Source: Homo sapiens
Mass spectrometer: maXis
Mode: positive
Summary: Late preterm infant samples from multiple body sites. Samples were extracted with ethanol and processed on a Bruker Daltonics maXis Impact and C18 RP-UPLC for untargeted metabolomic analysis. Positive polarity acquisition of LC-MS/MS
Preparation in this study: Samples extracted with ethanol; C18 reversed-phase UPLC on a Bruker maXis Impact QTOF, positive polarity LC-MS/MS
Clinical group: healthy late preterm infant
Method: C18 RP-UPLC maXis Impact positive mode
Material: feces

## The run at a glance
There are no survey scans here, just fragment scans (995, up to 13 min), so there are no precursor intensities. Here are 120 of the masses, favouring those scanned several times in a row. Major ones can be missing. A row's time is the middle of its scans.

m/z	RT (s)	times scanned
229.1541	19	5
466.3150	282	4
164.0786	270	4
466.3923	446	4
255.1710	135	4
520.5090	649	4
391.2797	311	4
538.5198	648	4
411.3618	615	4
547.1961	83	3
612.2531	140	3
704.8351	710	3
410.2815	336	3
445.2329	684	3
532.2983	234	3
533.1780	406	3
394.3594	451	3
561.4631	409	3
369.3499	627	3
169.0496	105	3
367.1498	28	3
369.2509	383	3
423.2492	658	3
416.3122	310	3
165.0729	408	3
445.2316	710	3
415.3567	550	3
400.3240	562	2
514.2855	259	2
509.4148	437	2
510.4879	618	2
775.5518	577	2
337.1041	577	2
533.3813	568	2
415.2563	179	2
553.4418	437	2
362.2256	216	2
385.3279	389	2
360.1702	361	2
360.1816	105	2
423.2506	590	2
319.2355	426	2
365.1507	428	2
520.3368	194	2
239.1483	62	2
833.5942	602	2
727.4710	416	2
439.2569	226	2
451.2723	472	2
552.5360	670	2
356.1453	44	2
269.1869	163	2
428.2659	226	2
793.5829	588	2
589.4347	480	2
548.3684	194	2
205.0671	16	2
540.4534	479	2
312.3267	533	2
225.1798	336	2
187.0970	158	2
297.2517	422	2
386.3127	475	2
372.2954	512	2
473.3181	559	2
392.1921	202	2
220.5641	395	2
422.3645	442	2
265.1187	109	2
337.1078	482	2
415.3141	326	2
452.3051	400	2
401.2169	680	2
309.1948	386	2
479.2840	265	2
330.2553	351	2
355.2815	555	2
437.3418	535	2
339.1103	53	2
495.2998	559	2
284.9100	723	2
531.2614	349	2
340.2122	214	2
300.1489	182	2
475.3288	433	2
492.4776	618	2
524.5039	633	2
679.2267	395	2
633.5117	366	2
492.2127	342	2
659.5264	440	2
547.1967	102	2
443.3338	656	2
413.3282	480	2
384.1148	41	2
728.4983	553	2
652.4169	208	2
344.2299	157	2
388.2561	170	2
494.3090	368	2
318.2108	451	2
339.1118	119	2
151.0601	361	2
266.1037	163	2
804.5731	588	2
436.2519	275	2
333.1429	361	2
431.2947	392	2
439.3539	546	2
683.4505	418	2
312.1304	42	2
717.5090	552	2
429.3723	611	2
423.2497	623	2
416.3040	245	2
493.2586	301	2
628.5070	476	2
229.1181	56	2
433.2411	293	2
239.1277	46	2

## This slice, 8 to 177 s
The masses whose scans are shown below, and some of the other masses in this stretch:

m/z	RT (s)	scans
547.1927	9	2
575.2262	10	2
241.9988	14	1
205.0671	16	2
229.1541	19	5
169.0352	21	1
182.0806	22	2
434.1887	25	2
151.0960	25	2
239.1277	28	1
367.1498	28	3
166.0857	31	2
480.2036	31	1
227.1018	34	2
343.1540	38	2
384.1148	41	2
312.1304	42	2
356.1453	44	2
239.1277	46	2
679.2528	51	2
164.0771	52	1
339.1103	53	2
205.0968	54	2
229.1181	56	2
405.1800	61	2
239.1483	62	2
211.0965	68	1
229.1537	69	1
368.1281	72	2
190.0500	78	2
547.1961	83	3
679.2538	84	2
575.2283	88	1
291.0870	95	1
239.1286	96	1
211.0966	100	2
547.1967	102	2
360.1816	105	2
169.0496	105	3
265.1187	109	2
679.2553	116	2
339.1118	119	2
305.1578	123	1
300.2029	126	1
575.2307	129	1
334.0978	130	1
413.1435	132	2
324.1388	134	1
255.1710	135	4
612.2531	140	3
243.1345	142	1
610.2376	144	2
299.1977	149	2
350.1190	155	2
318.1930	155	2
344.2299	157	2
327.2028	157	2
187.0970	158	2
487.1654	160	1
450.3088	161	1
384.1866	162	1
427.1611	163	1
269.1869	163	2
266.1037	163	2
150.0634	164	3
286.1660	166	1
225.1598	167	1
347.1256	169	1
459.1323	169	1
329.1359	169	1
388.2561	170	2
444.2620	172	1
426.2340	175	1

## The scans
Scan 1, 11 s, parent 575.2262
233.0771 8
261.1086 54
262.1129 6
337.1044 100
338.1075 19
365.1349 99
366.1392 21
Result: C31H36NaO9+; most likely C31H36O9 as [M+Na]+. No structure assigned. Confidence 0.80.
Annotated peaks:
- 261.1086: C13H18NaO4+
- 233.0771: C11H14NaO4+

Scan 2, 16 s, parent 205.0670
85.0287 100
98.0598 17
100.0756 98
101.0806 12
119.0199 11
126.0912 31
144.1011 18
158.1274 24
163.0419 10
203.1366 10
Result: Ion formula probably C6H14NaO6+. This scan alone may not settle the call. Some main peaks are unassigned, so the spectrum may be mixed.

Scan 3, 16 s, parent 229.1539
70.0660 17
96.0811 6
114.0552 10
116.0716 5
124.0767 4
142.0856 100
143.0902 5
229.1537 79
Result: [M]+ of C11H21N2O3; best candidate, uncertain: Tmap, CC(C(=O)N1CCCC1C(=O)[O-])[N+](C)(C)C. Confidence 0.66.
Annotated peaks:
- 229.1537: C11H21N2O3+ precursor
- 142.0856: C7H12NO2+ (C4H9NO lost)
- 124.0767: C7H10NO+ (C4H11NO2 lost)
- 116.0716: C5H10NO2+ (C6H11NO lost)
- 114.0552: C5H8NO2+ (C6H13NO lost)
- 96.0811: C6H10N+ (C5H11NO3 lost)
- 70.0660: C4H8N+ (C7H13NO3 lost)
Ranked candidates:
- Tmap, CC(C(=O)N1CCCC1C(=O)[O-])[N+](C)(C)C as [M]+ (66%)
- C[N+](C)(C)CCC(=O)N1CCCC1C(=O)O as [M]+ (in silico) (3%)
- other (31%)

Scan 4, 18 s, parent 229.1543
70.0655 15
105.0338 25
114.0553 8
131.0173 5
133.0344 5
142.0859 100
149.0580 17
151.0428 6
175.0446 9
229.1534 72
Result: [M]+ of C11H21N2O3; best candidate, uncertain: Tmap, CC(C(=O)N1CCCC1C(=O)[O-])[N+](C)(C)C. This scan alone may not settle the call. Confidence 0.59.
Annotated peaks:
- 229.1534: C11H21N2O3+ precursor
- 142.0859: C7H12NO2+ (C4H9NO lost)
- 114.0553: C5H8NO2+ (C6H13NO lost)
- 105.0338: C7H5O+
- 70.0655: C4H8N+ (C7H13NO3 lost)
Ranked candidates:
- Tmap, CC(C(=O)N1CCCC1C(=O)[O-])[N+](C)(C)C as [M]+ (59%)
- C[N+](C)(C)CCC(=O)N1CCCC1C(=O)O as [M]+ (in silico) (3%)
- other (38%)

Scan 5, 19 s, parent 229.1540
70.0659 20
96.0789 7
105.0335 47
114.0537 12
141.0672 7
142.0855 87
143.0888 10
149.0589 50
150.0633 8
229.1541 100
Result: Ion formula C11H21N2O3+; adduct and structure open. This scan alone may not settle the call. Confidence 0.97.
Annotated peaks:
- 229.1541: C11H21N2O3+ precursor
- 142.0855: C7H12NO2+ (C4H9NO lost)
- 141.0672: C6H9N2O2+ (C5H12O lost)
- 114.0537: C5H8NO2+ (C6H13NO lost)
- 105.0335: C7H5O+
- 96.0789: C6H10N+ (C5H11NO3 lost)
- 70.0659: C4H8N+ (C7H13NO3 lost)

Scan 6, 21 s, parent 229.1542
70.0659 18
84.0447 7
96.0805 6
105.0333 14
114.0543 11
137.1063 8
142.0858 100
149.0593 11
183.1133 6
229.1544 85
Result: [M]+ of C11H21N2O3; best candidate, uncertain: Tmap, CC(C(=O)N1CCCC1C(=O)[O-])[N+](C)(C)C. Confidence 0.64.
Annotated peaks:
- 229.1544: C11H21N2O3+ precursor
- 183.1133: C9H15N2O2+ (C2H6O lost)
- 142.0858: C7H12NO2+ (C4H9NO lost)
- 137.1063: C8H13N2+ (C3H8O3 lost)
- 114.0543: C5H8NO2+ (C6H13NO lost)
- 105.0333: C7H5O+
- 96.0805: C6H10N+ (C5H11NO3 lost)
- 84.0447: C4H6NO+ (C7H15NO2 lost)
- 70.0659: C4H8N+ (C7H13NO3 lost)
Ranked candidates:
- Tmap, CC(C(=O)N1CCCC1C(=O)[O-])[N+](C)(C)C as [M]+ (64%)
- C[N+](C)(C)CCC(=O)N1CCCC1C(=O)O as [M]+ (in silico) (3%)
- other (33%)

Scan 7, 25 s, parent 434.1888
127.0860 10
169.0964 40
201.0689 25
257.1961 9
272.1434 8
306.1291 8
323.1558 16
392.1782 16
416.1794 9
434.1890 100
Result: C17H32N5O4S2+; most likely C17H31N5O4S2 as [M+H]+. No structure assigned. This scan alone may not settle the call. Confidence 0.80.
Annotated peaks:
- 434.1890: C17H32N5O4S2+ precursor
- 416.1794: C17H30N5O3S2+ (H2O lost)
- 392.1782: C15H30N5O3S2+ (C2H2O lost)
- 272.1434: C12H22N3O2S+ (C5H10N2O2S lost)
- 257.1961: C12H25N4O2+ (C5H7NO2S2 lost)
- 169.0964: C8H13N2O2+
- 127.0860: C6H11N2O+

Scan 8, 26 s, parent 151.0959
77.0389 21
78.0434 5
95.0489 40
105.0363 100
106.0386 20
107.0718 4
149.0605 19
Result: Ion formula C6H15O4+; adduct and structure open. Some main peaks are unassigned, so the spectrum may be mixed.

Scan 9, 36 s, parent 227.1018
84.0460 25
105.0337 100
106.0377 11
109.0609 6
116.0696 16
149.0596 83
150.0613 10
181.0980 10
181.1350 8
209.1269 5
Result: C10H15N2O4+; most likely C10H14N2O4 as [M+H]+. No structure assigned. Confidence 0.84. Likely class: Carboxylic acids and derivatives. This scan alone may not settle the call.
Annotated peaks:
- 181.0980: C9H13N2O2+ (CH2O2 lost)
- 149.0596: C9H9O2+ (CH6N2O2 lost)
- 116.0696: C5H10NO2+ (C5H5NO2 lost)
- 109.0609: C2H9N2O3+ (C8H6O lost)
- 105.0337: C7H5O+ (C3H10N2O3 lost)
- 84.0460: C4H6NO+ (C6H9NO3 lost)
Ranked candidates for C10H14N2O4 [M+H]+:
- Cyclo(Pro-Glu), O=C(O)CCC1NC(=O)C2CCCN2C1=O (30%)
- other (70%)

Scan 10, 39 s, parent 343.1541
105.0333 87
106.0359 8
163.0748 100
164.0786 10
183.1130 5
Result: [M+H]+ of C20H22O5; best candidate, uncertain: Di(propylene glycol) dibenzoate, CC(COCC(C)OC(=O)c1ccccc1)OC(=O)c1ccccc1. Confidence 0.61. Likely class: Benzene and substituted derivatives.
Annotated peaks:
- 163.0748: C10H11O2+ (C10H12O3 lost)
- 105.0333: C7H5O+
Ranked candidates for C20H22O5 [M+H]+:
- Di(propylene glycol) dibenzoate, CC(COCC(C)OC(=O)c1ccccc1)OC(=O)c1ccccc1 (61%)
- 2-(2-benzoyloxypropoxy)propyl benzoate, CC(COC(=O)c1ccccc1)OCC(C)OC(=O)c1ccccc1 (11%)
- 3-(3-benzoyloxypropoxy)propyl benzoate, O=C(OCCCOCCCOC(=O)c1ccccc1)c1ccccc1 (10%)
- 2-(1-benzoyloxypropan-2-yloxy)propyl benzoate, CC(COC(=O)c1ccccc1)OC(C)COC(=O)c1ccccc1 (9%)
- other (9%)

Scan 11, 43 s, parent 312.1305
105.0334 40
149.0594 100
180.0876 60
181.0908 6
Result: [M+H]+ of C12H17N5O5; best candidate, uncertain: N2,N2-Dimethylguanosine, CN(C)c1nc2c(ncn2C2OC(CO)C(O)C2O)c(=O)[nH]1. Confidence 0.68. Likely class: Purine nucleosides.
Annotated peaks:
- 180.0876: C7H10N5O+ (C5H8O4 lost)
- 149.0594: C9H9O2+ (C3H9N5O3 lost)
- 105.0334: C7H5O+
Ranked candidates for C12H17N5O5 [M+H]+:
- N2,N2-Dimethylguanosine, CN(C)c1nc2c(ncn2C2OC(CO)C(O)C2O)c(=O)[nH]1 (68%)
- other (32%)

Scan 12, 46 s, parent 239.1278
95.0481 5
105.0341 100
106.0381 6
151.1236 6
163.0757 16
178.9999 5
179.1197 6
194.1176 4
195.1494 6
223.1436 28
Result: C13H19O4+; most likely C13H18O4 as [M+H]+. No structure assigned. Confidence 0.92. Likely class: Benzene and substituted derivatives. This scan alone may not settle the call.
Annotated peaks:
- 163.0757: C10H11O2+ (C3H8O2 lost)
- 105.0341: C7H5O+ (C6H14O3 lost)
- 95.0481: C6H7O+ (C7H12O3 lost)

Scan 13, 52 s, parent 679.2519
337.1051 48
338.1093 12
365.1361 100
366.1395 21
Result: Tentative formulas, best first: C40H39O10+ 0.16. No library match.

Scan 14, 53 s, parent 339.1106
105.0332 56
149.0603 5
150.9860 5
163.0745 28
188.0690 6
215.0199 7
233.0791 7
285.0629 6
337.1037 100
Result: Likely Diethylene glycol dibenzoate, O=C(OCCOCCOC(=O)c1ccccc1)c1ccccc1 (C18H18O5, [M+Na]+). The selected precursor is its M+2 isotope peak. Confidence 0.73.

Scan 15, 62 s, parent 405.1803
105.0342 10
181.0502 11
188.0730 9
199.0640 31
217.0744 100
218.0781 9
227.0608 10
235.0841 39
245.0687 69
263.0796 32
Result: Tentative formulas, best first: C16H29N4O6S+ 0.08. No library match.

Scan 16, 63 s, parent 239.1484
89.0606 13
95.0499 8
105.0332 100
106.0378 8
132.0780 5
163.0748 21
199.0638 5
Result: Ion formula probably C10H23O6+. Another ion of the same compound would help confirm this. Confidence 0.89.
Annotated peaks:
- 105.0332: C7H5O+
- 95.0499: C6H7O+
- 89.0606: C4H9O2+ (C6H14O4 lost)

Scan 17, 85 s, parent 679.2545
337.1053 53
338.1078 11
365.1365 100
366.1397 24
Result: Tentative formulas, best first: C40H39O10+ 0.17. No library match.

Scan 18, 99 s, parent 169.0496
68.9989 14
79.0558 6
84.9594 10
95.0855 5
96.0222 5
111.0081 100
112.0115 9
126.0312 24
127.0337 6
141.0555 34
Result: [M+H]+ of C8H8O4; best candidate, uncertain: 2,6-Dimethoxyquinone, COC1=CC(=O)C=C(OC)C1=O. Confidence 0.60. Likely class: Organooxygen compounds.
Annotated peaks:
- 141.0555: C7H9O3+ (CO lost)
- 111.0081: C5H3O3+ (C3H6O lost)
- 79.0558: C6H7+ (C2H2O4 lost)
Ranked candidates for C8H8O4 [M+H]+:
- 2,6-Dimethoxyquinone, COC1=CC(=O)C=C(OC)C1=O (60%)
- 2,5-Dimethoxy-1,4-benzoquinone, COC1=CC(=O)C(OC)=CC1=O (14%)
- 4,5-dimethoxycyclohexa-3,5-diene-1,2-dione, COC1=CC(=O)C(=O)C=C1OC (5%)
- 3,5-dimethoxycyclohexa-3,5-diene-1,2-dione, COC1=CC(=O)C(=O)C(OC)=C1 (4%)
- other (17%)

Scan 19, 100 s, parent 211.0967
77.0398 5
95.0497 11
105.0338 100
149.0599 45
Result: Likely 2-(2-Hydroxyethoxy)ethyl benzoate, O=C(OCCOCCO)c1ccccc1 (C11H14O4, [M+H]+). Confidence 0.74. Likely class: Benzene and substituted derivatives.
Annotated peaks:
- 149.0599: C9H9O2+ (*CCOC(=O)c1ccccc1)
- 105.0338: C7H5O+ benzoyl
- 95.0497: C6H7O+ (C5H8O3 lost)
- 77.0398: C6H5+ phenyl
Ranked candidates for C11H14O4 [M+H]+:
- 2-(2-Hydroxyethoxy)ethyl benzoate, O=C(OCCOCCO)c1ccccc1 (74%)
- other (26%)

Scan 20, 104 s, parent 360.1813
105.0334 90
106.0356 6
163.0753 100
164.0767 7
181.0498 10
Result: [M+NH4]+ of C20H22O5; best candidate, uncertain: Di(propylene glycol) dibenzoate, CC(COCC(C)OC(=O)c1ccccc1)OC(=O)c1ccccc1. Confidence 0.63. Likely class: Benzene and substituted derivatives.
Annotated peaks:
- 181.0498: C9H9O4+ (C11H17NO lost)
- 163.0753: C10H11O2+ (C10H15NO3 lost)
- 105.0334: C7H5O+
Ranked candidates for C20H22O5 [M+NH4]+:
- Di(propylene glycol) dibenzoate, CC(COCC(C)OC(=O)c1ccccc1)OC(=O)c1ccccc1 (63%)
- 2-(2-benzoyloxypropoxy)propyl benzoate, CC(COC(=O)c1ccccc1)OCC(C)OC(=O)c1ccccc1 (14%)
- 2-(1-benzoyloxypropan-2-yloxy)propyl benzoate, CC(COC(=O)c1ccccc1)OC(C)COC(=O)c1ccccc1 (6%)
- 3-(3-benzoyloxypropoxy)propyl benzoate, O=C(OCCCOCCCOC(=O)c1ccccc1)c1ccccc1 (4%)
- other (13%)

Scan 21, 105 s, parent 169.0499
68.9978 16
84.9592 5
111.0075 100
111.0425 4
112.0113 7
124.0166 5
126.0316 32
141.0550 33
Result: [M+H]+ of C8H8O4; best candidate, uncertain: 2,6-Dimethoxyquinone, COC1=CC(=O)C=C(OC)C1=O. Confidence 0.60. Likely class: Organooxygen compounds.
Annotated peaks:
- 141.0550: C7H9O3+ (CO lost)
- 111.0425: C6H7O2+ (C2H2O2 lost)
- 111.0075: C5H3O3+ (C3H6O lost)
- 68.9978: C3HO2+ (C5H8O2 lost)
Ranked candidates for C8H8O4 [M+H]+:
- 2,6-Dimethoxyquinone, COC1=CC(=O)C=C(OC)C1=O (60%)
- 2,5-Dimethoxy-1,4-benzoquinone, COC1=CC(=O)C(OC)=CC1=O (14%)
- 4,5-dimethoxycyclohexa-3,5-diene-1,2-dione, COC1=CC(=O)C(=O)C=C1OC (5%)
- 3,5-dimethoxycyclohexa-3,5-diene-1,2-dione, COC1=CC(=O)C(=O)C(OC)=C1 (4%)
- other (17%)

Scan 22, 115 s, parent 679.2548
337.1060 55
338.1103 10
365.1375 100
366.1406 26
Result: Tentative formulas, best first: C40H39O10+ 0.20. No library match.

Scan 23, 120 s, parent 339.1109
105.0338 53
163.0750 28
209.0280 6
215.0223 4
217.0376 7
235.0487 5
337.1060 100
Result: [M+Na]+ of C18H18O5; best candidate, uncertain: Diethylene glycol dibenzoate, O=C(OCCOCCOC(=O)c1ccccc1)c1ccccc1. The selected precursor is its M+2 isotope peak. Confidence 0.69.

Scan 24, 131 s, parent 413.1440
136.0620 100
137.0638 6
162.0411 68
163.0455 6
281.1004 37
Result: Reads as metal adduct ion. Confidence 0.58.

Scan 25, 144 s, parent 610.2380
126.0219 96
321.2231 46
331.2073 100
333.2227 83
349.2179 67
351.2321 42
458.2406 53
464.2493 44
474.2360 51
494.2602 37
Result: C26H44NO11S2+; most likely C26H43NO11S2 as [M+H]+. No structure assigned. Another ion of the same compound would help confirm this. Confidence 0.72.
Annotated peaks:
- 126.0219: C2H8NO3S+

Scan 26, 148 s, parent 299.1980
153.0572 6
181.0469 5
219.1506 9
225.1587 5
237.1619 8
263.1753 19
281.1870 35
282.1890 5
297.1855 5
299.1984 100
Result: Neutral losses: H2O to 281.1870, 2 H2O to 263.1753. Tentative formulas, best first: C15H27N2O4+ 0.40. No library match.

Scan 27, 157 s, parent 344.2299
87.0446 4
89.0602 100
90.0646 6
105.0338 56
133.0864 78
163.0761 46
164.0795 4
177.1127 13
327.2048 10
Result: Likely heptaethylene glycol, OCCOCCOCCOCCOCCOCCOCCO (C14H30O8, [M+NH4]+). Confidence 0.88. Likely class: Organooxygen compounds.
Annotated peaks:
- 327.2048: C14H31O8+ (NH3 lost)
- 177.1127: C8H17O4+ (*CCOCCOCCOCCO)
- 163.0761: C10H11O2+
- 133.0864: C6H13O3+ (*CCOCCOCCO)
- 105.0338: C7H5O+
- 89.0602: C4H9O2+ (*CCOCCO)
- 87.0446: C4H7O2+
Ranked candidates for C14H30O8 [M+NH4]+:
- heptaethylene glycol, OCCOCCOCCOCCOCCOCCOCCO (88%)
- other (12%)

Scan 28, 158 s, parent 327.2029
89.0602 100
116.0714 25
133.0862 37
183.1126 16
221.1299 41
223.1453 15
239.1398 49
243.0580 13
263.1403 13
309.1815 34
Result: Elutes with scan 27, and together they fit one molecule, C14H30O8, as [M+NH4]+ there and [M+H]+ here. Going by this scan only: C15H27N4O4+; most likely C15H26N4O4 as [M+H]+. No structure assigned. This scan alone may not settle the call. Confidence 0.86.
Annotated peaks:
- 263.1403: C14H19N2O3+
- 239.1398: C12H19N2O3+ (C3H8N2O lost)
- 223.1453: C12H19N2O2+ (C3H8N2O2 lost)
- 221.1299: C12H17N2O2+ (C3H10N2O2 lost)
- 183.1126: C9H15N2O2+ (C6H12N2O2 lost)
- 116.0714: C5H10NO2+
Ranked candidates for C15H26N4O4 [M+H]+:
- CC=C(N)C(=O)N1CCCC1C(=O)NC(CCCCN)C(=O)O (in silico) (11%)
- other (89%)

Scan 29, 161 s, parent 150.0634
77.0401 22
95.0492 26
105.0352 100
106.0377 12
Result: Ion formula C9H9O2+; adduct and structure open. The selected precursor is its M+1 isotope peak. Confidence 0.97.

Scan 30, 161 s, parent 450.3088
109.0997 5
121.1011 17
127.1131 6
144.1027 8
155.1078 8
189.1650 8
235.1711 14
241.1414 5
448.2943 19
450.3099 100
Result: Tentative formulas, best first: C22H44NO8+ 0.20. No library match.

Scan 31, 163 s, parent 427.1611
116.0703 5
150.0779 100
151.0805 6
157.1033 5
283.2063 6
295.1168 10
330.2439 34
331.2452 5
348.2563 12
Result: C16H23N6O8+; most likely C16H22N6O8 as [M+H]+. No structure assigned. Confidence 0.75. Likely class: Purine nucleosides. This scan alone may not settle the call.
Annotated peaks:
- 150.0779: C6H8N5+
- 116.0703: C5H10NO2+
Ranked candidates for C16H22N6O8 [M+H]+:
- CC(O)C(NC(=O)N(C)c1ncnc2c1ncn2C1OC(CO)C(O)C1O)C(=O)O (36%)
- other (64%)

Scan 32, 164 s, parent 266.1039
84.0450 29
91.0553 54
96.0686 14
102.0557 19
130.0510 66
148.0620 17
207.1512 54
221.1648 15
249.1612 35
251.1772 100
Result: Ion formula C13H16NO5+; adduct and structure open. Some main peaks are unassigned, so the spectrum may be mixed.

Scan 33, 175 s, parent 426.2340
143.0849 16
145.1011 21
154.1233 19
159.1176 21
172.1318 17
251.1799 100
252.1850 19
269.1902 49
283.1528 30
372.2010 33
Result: Neutral losses: 3 H2O to 372.2010. No formula scored well. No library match.

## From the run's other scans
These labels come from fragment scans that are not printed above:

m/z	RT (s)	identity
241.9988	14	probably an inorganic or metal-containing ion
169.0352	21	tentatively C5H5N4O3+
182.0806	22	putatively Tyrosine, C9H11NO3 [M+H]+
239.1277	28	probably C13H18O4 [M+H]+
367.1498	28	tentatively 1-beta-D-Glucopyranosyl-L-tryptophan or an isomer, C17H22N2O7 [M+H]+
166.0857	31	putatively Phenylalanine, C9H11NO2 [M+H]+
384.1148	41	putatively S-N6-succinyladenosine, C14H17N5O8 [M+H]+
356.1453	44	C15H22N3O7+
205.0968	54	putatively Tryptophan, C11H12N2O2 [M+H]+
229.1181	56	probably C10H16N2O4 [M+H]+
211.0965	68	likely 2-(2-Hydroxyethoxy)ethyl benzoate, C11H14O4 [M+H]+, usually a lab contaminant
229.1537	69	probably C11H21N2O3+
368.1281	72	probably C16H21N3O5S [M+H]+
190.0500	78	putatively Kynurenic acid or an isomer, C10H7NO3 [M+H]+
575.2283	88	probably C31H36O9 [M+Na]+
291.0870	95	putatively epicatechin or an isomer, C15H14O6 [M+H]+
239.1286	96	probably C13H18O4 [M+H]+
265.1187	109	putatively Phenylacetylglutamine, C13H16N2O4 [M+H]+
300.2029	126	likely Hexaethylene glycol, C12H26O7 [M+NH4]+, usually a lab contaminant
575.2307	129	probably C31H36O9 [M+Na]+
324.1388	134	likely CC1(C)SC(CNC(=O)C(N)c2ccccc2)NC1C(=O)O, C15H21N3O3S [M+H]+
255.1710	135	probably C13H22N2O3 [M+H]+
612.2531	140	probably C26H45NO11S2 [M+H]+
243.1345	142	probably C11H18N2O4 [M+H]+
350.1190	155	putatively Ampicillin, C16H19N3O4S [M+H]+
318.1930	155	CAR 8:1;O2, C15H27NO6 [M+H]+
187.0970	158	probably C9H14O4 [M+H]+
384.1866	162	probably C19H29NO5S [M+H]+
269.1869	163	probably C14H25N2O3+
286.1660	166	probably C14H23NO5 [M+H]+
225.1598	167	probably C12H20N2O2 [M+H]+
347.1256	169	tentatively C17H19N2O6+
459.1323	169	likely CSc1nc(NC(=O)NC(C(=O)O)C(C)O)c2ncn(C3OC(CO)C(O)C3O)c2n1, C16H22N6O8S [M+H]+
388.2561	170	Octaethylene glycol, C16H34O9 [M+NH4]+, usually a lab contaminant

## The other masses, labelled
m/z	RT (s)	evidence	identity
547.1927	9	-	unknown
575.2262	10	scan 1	probably C31H36O9 [M+Na]+
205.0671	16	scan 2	tentatively C6H14NaO6+ (the spectrum may be mixed)
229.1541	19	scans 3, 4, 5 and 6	tentatively Tmap, C11H21N2O3 [M]+
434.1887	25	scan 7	probably C17H31N5O4S2 [M+H]+
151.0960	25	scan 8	probably C6H15O4+ (the spectrum may be mixed)
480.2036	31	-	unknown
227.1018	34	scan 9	probably C10H14N2O4 [M+H]+
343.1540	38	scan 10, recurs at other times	tentatively Di(propylene glycol) dibenzoate, C20H22O5 [M+H]+, usually a lab contaminant (perhaps background, or a peak's tail)
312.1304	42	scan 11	tentatively N2,N2-Dimethylguanosine, C12H17N5O5 [M+H]+
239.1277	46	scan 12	probably C13H18O4 [M+H]+
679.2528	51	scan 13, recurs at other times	unknown (perhaps background, or a peak's tail)
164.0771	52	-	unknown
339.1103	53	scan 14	perhaps an isotope peak of C18H18NaO5+
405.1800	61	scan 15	unknown
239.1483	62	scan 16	tentatively C10H23O6+
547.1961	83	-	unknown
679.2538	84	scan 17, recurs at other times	unknown (perhaps background, or a peak's tail)
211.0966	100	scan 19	likely 2-(2-Hydroxyethoxy)ethyl benzoate, C11H14O4 [M+H]+, usually a lab contaminant
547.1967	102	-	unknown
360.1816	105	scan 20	tentatively Di(propylene glycol) dibenzoate, C20H22O5 [M+NH4]+, usually a lab contaminant
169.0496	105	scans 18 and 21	tentatively 2,6-Dimethoxyquinone, C8H8O4 [M+H]+
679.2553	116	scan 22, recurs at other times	unknown (perhaps background, or a peak's tail)
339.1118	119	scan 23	perhaps an isotope peak of C18H18NaO5+
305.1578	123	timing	probably [M+Na]+ of the molecule that gives 300.2029 (likely Hexaethylene glycol), usually a lab contaminant
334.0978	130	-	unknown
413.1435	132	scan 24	probably a metal adduct ion
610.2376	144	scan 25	probably C26H43NO11S2 [M+H]+
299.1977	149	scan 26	unknown
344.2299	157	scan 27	likely heptaethylene glycol, C14H30O8 [M+NH4]+, usually a lab contaminant
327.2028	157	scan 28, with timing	probably C15H26N4O4 [M+H]+, though it may just be [M+H]+ of the molecule that gives 344.2299 (likely heptaethylene glycol), usually a lab contaminant
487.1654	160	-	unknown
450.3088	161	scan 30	unknown
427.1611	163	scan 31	probably C16H22N6O8 [M+H]+
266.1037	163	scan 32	probably C13H16NO5+ (the spectrum may be mixed)
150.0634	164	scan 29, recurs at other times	perhaps an isotope peak of C9H9O2+ (perhaps background, or a peak's tail)
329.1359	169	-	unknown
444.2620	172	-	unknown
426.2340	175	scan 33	unknown

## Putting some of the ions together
- At 126 s, 2 masses probably come from one molecule, likely Hexaethylene glycol (C12H26O7), usually a lab contaminant: 300.2029 [M+NH4]+ and 305.1578 [M+Na]+.